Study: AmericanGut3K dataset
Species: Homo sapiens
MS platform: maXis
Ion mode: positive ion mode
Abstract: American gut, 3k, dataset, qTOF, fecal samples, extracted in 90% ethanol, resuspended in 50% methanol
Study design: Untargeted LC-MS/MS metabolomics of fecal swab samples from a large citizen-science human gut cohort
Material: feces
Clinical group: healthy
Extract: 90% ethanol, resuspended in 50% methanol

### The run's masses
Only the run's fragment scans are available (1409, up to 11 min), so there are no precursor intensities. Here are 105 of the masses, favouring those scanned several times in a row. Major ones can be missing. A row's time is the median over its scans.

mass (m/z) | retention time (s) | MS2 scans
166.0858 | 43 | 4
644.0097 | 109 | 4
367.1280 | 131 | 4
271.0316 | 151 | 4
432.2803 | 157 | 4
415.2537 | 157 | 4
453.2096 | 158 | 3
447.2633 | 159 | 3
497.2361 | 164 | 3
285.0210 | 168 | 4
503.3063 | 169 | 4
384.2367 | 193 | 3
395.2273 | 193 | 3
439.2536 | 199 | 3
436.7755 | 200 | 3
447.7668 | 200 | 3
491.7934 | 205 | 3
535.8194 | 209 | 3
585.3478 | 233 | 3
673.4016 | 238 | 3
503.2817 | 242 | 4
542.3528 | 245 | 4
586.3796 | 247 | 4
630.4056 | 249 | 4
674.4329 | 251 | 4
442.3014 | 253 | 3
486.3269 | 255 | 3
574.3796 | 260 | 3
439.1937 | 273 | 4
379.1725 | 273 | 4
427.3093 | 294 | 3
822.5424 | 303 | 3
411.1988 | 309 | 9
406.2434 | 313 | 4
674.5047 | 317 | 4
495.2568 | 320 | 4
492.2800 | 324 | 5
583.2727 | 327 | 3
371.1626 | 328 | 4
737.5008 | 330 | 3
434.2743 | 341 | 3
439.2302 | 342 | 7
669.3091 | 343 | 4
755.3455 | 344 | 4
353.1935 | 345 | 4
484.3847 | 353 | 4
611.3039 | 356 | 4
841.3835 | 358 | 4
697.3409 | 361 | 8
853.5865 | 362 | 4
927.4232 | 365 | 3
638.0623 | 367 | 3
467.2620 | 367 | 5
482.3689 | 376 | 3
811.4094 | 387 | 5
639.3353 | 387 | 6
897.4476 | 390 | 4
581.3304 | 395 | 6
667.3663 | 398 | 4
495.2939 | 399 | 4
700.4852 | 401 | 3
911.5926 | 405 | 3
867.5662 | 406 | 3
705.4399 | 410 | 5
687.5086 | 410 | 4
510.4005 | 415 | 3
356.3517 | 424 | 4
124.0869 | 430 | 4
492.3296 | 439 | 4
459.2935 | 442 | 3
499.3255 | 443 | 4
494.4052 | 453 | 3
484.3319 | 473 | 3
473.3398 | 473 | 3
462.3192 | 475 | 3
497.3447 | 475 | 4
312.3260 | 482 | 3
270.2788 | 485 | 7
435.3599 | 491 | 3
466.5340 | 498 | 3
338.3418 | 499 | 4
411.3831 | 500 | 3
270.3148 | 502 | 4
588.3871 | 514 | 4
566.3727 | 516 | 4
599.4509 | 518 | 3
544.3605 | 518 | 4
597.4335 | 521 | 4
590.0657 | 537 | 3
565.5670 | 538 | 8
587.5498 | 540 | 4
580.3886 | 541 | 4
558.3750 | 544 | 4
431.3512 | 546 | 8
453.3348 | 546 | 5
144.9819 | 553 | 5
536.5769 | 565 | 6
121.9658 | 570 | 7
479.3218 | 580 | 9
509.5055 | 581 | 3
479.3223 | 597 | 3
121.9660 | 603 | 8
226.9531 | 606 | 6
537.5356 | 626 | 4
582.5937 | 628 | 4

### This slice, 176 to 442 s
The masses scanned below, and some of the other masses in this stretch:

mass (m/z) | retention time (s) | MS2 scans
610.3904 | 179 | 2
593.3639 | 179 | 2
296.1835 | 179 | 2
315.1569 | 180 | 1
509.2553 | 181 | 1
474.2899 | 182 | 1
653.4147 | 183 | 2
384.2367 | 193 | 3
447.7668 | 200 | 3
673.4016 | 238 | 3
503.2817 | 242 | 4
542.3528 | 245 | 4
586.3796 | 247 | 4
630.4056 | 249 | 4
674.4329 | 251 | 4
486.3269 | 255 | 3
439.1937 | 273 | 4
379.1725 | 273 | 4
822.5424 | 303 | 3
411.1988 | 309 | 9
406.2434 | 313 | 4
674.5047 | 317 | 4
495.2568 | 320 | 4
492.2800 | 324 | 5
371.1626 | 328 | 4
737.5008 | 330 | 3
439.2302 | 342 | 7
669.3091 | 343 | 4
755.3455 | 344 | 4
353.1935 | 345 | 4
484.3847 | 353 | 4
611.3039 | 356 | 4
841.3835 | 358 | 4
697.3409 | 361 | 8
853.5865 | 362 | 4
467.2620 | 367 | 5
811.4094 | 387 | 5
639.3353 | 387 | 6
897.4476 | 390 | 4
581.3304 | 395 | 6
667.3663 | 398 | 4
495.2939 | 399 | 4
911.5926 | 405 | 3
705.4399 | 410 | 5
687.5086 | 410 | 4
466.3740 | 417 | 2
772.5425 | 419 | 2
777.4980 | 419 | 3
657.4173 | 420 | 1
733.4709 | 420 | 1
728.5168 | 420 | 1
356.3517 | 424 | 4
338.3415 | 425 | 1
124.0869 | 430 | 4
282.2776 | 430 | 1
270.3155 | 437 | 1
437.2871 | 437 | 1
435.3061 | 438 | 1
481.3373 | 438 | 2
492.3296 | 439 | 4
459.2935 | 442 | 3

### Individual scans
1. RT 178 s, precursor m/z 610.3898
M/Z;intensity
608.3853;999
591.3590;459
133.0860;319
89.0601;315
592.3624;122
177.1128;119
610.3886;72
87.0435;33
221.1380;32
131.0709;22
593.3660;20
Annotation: By mass alone: 133.0860 C6H13O3+, 89.0601 C4H9O2+. No confident formula. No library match.

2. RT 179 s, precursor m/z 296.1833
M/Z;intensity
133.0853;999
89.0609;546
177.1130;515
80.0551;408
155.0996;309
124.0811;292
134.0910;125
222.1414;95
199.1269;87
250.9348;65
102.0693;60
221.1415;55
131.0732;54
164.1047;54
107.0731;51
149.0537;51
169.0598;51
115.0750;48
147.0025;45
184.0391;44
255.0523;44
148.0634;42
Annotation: Tentative composition C16H26NO4+. A better scan would help confirm this.

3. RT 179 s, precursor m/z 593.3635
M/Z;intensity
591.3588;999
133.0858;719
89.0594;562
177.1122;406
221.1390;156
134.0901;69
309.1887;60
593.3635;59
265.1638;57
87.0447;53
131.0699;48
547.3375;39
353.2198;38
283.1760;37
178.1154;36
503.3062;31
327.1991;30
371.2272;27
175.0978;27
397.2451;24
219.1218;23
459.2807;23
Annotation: By mass alone: 89.0594 C4H9O2+, 87.0447 C4H7O2+. No confident formula. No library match.

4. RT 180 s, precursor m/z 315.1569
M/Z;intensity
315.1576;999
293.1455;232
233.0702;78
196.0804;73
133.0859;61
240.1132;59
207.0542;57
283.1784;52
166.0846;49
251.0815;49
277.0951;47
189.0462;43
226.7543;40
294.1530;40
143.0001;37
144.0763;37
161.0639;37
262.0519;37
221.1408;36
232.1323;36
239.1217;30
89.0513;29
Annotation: Tentative composition C19H23O4+. A better scan would help confirm this.

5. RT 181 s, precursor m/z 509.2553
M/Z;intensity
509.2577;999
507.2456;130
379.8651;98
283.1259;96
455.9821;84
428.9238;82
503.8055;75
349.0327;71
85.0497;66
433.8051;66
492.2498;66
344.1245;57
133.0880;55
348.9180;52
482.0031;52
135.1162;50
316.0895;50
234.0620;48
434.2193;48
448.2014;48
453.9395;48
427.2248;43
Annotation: Tentative composition C21H42NaO12+. This ion alone may not settle the call.

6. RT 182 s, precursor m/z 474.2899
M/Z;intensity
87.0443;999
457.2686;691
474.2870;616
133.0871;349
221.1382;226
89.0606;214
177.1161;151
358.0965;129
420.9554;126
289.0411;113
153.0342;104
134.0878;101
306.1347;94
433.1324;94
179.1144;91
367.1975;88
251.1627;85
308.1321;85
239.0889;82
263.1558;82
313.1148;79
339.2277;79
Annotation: Tentative composition C20H44NO11+. This ion alone may not settle the call.

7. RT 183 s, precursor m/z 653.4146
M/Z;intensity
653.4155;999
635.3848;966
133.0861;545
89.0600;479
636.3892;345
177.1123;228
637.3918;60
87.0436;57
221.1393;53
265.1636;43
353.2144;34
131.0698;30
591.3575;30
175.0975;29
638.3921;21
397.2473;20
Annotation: By mass alone: 133.0861 C6H13O3+, 89.0600 C4H9O2+, 87.0436 C4H7O2+. No confident formula. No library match.

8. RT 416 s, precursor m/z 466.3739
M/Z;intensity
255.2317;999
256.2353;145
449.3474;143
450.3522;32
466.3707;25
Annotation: Losses from the precursor: NH3 to 449.3474. Fragments: 449.3474 C24H49O7+, 255.2317 C16H31O2+. Tentatively CCCCCCCCCCCCCC(=O)OCCOCCOCCOCCOCCO or a related isomer (C24H48O7, [M+NH4]+). Likely class: Fatty Acyls.

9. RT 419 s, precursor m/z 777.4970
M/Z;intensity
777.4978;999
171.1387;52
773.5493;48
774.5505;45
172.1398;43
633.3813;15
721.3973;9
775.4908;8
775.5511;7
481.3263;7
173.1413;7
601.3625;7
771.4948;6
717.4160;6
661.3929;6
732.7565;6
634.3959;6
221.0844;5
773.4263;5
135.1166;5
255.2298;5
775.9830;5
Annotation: Fragment formulas: 633.3813 C30H58NaO12+, 255.2298 C16H31O2+, 135.1166 C10H15+. Tentative composition C38H74NaO14+.

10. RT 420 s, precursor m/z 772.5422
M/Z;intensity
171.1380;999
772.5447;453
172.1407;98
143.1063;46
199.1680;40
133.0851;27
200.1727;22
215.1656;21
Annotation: Likely CCCCCCCC(=O)OCCOCCOCCOCCOCCOCCOCCOCCOCCOCCOCCOC(=O)CCCCCCC (C38H74O14, [M+NH4]+). Likely class: Glycerolipids.
Chance of each structure for C38H74O14 [M+NH4]+: 72% CCCCCCCC(=O)OCCOCCOCCOCCOCCOCCOCCOCCOCCOCCOCCOC(=O)CCCCCCC; 6% CCCCCCCC(=O)OCCOCCOCCOCCOCCOCCOCCOCCOCCOCCOCCOC(=O)C(CC)CCCC; 4% CCCCC(CC)C(=O)OCCOCCOCCOCCOCCOCCOCCOCCOCCOCCOCCOC(=O)C(CC)CCCC; 18% other

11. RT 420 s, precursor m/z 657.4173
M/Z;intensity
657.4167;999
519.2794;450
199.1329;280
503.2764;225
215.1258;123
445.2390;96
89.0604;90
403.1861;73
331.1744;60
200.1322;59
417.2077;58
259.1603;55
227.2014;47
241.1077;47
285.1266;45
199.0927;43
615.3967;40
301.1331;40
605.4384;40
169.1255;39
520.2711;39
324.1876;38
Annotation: By mass alone: 89.0604 C4H9O2+. No confident formula. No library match.

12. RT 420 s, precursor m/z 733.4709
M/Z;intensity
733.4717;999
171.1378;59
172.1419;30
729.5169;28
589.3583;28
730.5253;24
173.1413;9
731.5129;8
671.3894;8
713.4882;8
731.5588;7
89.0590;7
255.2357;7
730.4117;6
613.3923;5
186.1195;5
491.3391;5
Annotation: Assigned ions: 589.3583 C28H54NaO11+, 171.1378 C10H19O2+, 89.0590 C4H9O2+. Likely formula C36H70O13 ([M+Na]+, ion C36H70NaO13+).

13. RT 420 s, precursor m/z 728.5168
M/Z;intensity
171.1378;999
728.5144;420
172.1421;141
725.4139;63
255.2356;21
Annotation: Comes out with scan 12, and the two masses fit one molecule, C36H70O13, as [M+Na]+ there and [M+NH4]+ here. The ion is then C36H74NO13+.

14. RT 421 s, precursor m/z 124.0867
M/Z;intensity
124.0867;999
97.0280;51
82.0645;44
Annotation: Composition C6H10N3+; not identified further. A better scan would help confirm this.

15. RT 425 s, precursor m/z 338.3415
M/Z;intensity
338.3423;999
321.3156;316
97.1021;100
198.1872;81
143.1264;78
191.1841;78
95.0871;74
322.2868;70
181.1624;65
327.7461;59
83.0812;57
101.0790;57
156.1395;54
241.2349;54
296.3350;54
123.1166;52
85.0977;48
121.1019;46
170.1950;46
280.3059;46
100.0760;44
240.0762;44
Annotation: Losses from the precursor: NH3 to 321.3156. Assigned product ions: 321.3156 C22H41O+, 123.1166 C9H15+. Composition C22H44NO+; not identified further.

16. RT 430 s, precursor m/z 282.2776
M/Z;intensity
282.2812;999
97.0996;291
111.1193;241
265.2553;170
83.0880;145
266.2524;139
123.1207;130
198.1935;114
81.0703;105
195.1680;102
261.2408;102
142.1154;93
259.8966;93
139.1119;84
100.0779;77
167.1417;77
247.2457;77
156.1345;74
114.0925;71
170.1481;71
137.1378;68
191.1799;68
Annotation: By mass alone: 139.1119 C9H15O+, 81.0703 C6H9+. No confident formula. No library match.

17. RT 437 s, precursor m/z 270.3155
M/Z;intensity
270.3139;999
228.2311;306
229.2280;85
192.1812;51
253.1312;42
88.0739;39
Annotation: Tentative composition C18H40N+.

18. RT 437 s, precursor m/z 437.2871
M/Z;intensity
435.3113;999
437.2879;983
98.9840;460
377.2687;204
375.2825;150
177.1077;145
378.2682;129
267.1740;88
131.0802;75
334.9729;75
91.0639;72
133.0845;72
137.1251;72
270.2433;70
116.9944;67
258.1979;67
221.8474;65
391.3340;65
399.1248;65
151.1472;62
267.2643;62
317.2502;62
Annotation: Tentative composition C23H42NaO6+. A better scan would help confirm this.

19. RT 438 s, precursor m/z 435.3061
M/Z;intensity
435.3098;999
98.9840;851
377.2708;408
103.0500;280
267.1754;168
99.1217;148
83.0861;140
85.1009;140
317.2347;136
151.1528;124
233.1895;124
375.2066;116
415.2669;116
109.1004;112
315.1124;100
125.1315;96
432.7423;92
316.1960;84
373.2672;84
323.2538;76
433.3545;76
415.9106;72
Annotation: By mass alone: 125.1315 C9H17+, 109.1004 C8H13+, 85.1009 C6H13+, 83.0861 C6H11+. No confident formula. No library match.

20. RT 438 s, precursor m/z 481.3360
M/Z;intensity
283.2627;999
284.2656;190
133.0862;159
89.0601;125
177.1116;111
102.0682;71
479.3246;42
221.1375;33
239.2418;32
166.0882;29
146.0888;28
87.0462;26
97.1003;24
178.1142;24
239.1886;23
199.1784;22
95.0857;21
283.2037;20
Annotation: By mass alone: 133.0862 C6H13O3+, 89.0601 C4H9O2+. No confident formula. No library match.

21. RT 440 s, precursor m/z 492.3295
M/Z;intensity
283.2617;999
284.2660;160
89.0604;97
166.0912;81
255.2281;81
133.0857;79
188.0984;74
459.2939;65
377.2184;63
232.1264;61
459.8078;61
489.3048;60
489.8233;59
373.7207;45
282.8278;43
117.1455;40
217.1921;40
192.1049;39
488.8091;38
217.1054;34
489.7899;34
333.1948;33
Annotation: Tentative composition C28H46NO6+. A better scan would help confirm this.

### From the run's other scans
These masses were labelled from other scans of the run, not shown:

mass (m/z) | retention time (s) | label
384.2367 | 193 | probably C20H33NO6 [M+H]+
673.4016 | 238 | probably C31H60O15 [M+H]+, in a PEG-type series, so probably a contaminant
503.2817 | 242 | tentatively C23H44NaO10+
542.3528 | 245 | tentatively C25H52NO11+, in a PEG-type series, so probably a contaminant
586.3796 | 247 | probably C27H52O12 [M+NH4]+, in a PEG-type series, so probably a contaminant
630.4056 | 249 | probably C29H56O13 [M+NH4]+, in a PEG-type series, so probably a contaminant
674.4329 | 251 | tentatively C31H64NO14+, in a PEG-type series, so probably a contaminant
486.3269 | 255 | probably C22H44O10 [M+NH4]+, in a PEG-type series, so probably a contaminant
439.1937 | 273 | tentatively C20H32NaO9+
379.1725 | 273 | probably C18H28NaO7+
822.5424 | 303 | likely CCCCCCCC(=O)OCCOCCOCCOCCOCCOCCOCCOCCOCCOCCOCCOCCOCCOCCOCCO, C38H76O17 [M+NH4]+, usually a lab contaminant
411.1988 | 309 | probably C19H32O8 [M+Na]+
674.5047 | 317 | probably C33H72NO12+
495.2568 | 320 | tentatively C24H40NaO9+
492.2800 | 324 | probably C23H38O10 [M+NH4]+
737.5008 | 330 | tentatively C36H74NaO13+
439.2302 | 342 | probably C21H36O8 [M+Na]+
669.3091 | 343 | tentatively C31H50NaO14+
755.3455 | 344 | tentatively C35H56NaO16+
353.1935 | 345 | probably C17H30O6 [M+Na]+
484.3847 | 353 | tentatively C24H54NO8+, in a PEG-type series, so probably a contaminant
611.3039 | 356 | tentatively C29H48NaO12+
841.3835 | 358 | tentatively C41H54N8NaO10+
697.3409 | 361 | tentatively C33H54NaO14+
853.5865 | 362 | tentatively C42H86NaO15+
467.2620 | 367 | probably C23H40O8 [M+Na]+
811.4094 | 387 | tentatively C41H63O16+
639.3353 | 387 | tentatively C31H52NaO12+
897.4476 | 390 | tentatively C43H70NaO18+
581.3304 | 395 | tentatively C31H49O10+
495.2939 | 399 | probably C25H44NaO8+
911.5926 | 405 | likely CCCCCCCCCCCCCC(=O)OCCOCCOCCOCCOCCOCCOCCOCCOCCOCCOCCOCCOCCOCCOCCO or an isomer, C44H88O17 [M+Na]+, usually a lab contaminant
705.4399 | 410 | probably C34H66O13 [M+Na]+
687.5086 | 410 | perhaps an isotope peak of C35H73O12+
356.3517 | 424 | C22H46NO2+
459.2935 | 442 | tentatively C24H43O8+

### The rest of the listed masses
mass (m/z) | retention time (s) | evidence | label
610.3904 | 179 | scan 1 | unassigned
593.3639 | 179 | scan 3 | unassigned
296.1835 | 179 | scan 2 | tentatively C16H26NO4+
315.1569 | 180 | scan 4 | tentatively C19H23O4+
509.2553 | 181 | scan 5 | tentatively C21H42NaO12+
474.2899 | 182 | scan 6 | tentatively C20H44NO11+
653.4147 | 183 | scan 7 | unassigned
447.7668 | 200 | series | probably an ethoxylated polymer, one of a series with steps of C2H4O
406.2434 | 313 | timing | probably [M+NH4]+ of the molecule that gives 411.1988 (C19H32O8)
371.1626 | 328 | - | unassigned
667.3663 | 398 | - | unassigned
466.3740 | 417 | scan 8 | tentatively CCCCCCCCCCCCCC(=O)OCCOCCOCCOCCOCCO or an isomer, C24H48O7 [M+NH4]+, usually a lab contaminant
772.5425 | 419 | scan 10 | likely CCCCCCCC(=O)OCCOCCOCCOCCOCCOCCOCCOCCOCCOCCOCCOC(=O)CCCCCCC, C38H74O14 [M+NH4]+, usually a lab contaminant
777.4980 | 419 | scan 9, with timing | probably [M+Na]+ of the molecule that gives 772.5425 (C38H74O14), usually a lab contaminant
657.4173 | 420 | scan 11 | unassigned
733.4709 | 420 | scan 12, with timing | probably [M+Na]+ of the molecule that gives 728.5168 (C36H70O13)
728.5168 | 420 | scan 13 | probably C36H70O13 [M+NH4]+
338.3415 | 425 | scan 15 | probably C22H44NO+
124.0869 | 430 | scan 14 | probably C6H10N3+
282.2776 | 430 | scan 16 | unassigned
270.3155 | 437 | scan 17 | tentatively C18H40N+
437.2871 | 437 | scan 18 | tentatively C23H42NaO6+
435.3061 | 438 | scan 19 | unassigned
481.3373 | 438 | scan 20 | unassigned
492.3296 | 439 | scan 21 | tentatively C28H46NO6+

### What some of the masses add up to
- At 309 s, 2 masses probably come from one molecule, C19H32O8: 411.1988 [M+Na]+ and 406.2434 [M+NH4]+.
- At 419 s, 2 masses probably come from one molecule, likely CCCCCCCC(=O)OCCOCCOCCOCCOCCOCCOCCOCCOCCOCCOCCOC(=O)CCCCCCC (C38H74O14), usually a lab contaminant: 772.5425 [M+NH4]+ and 777.4980 [M+Na]+.
- At 420 s, 2 masses probably come from one molecule, C36H70O13: 728.5168 [M+NH4]+ and 733.4709 [M+Na]+.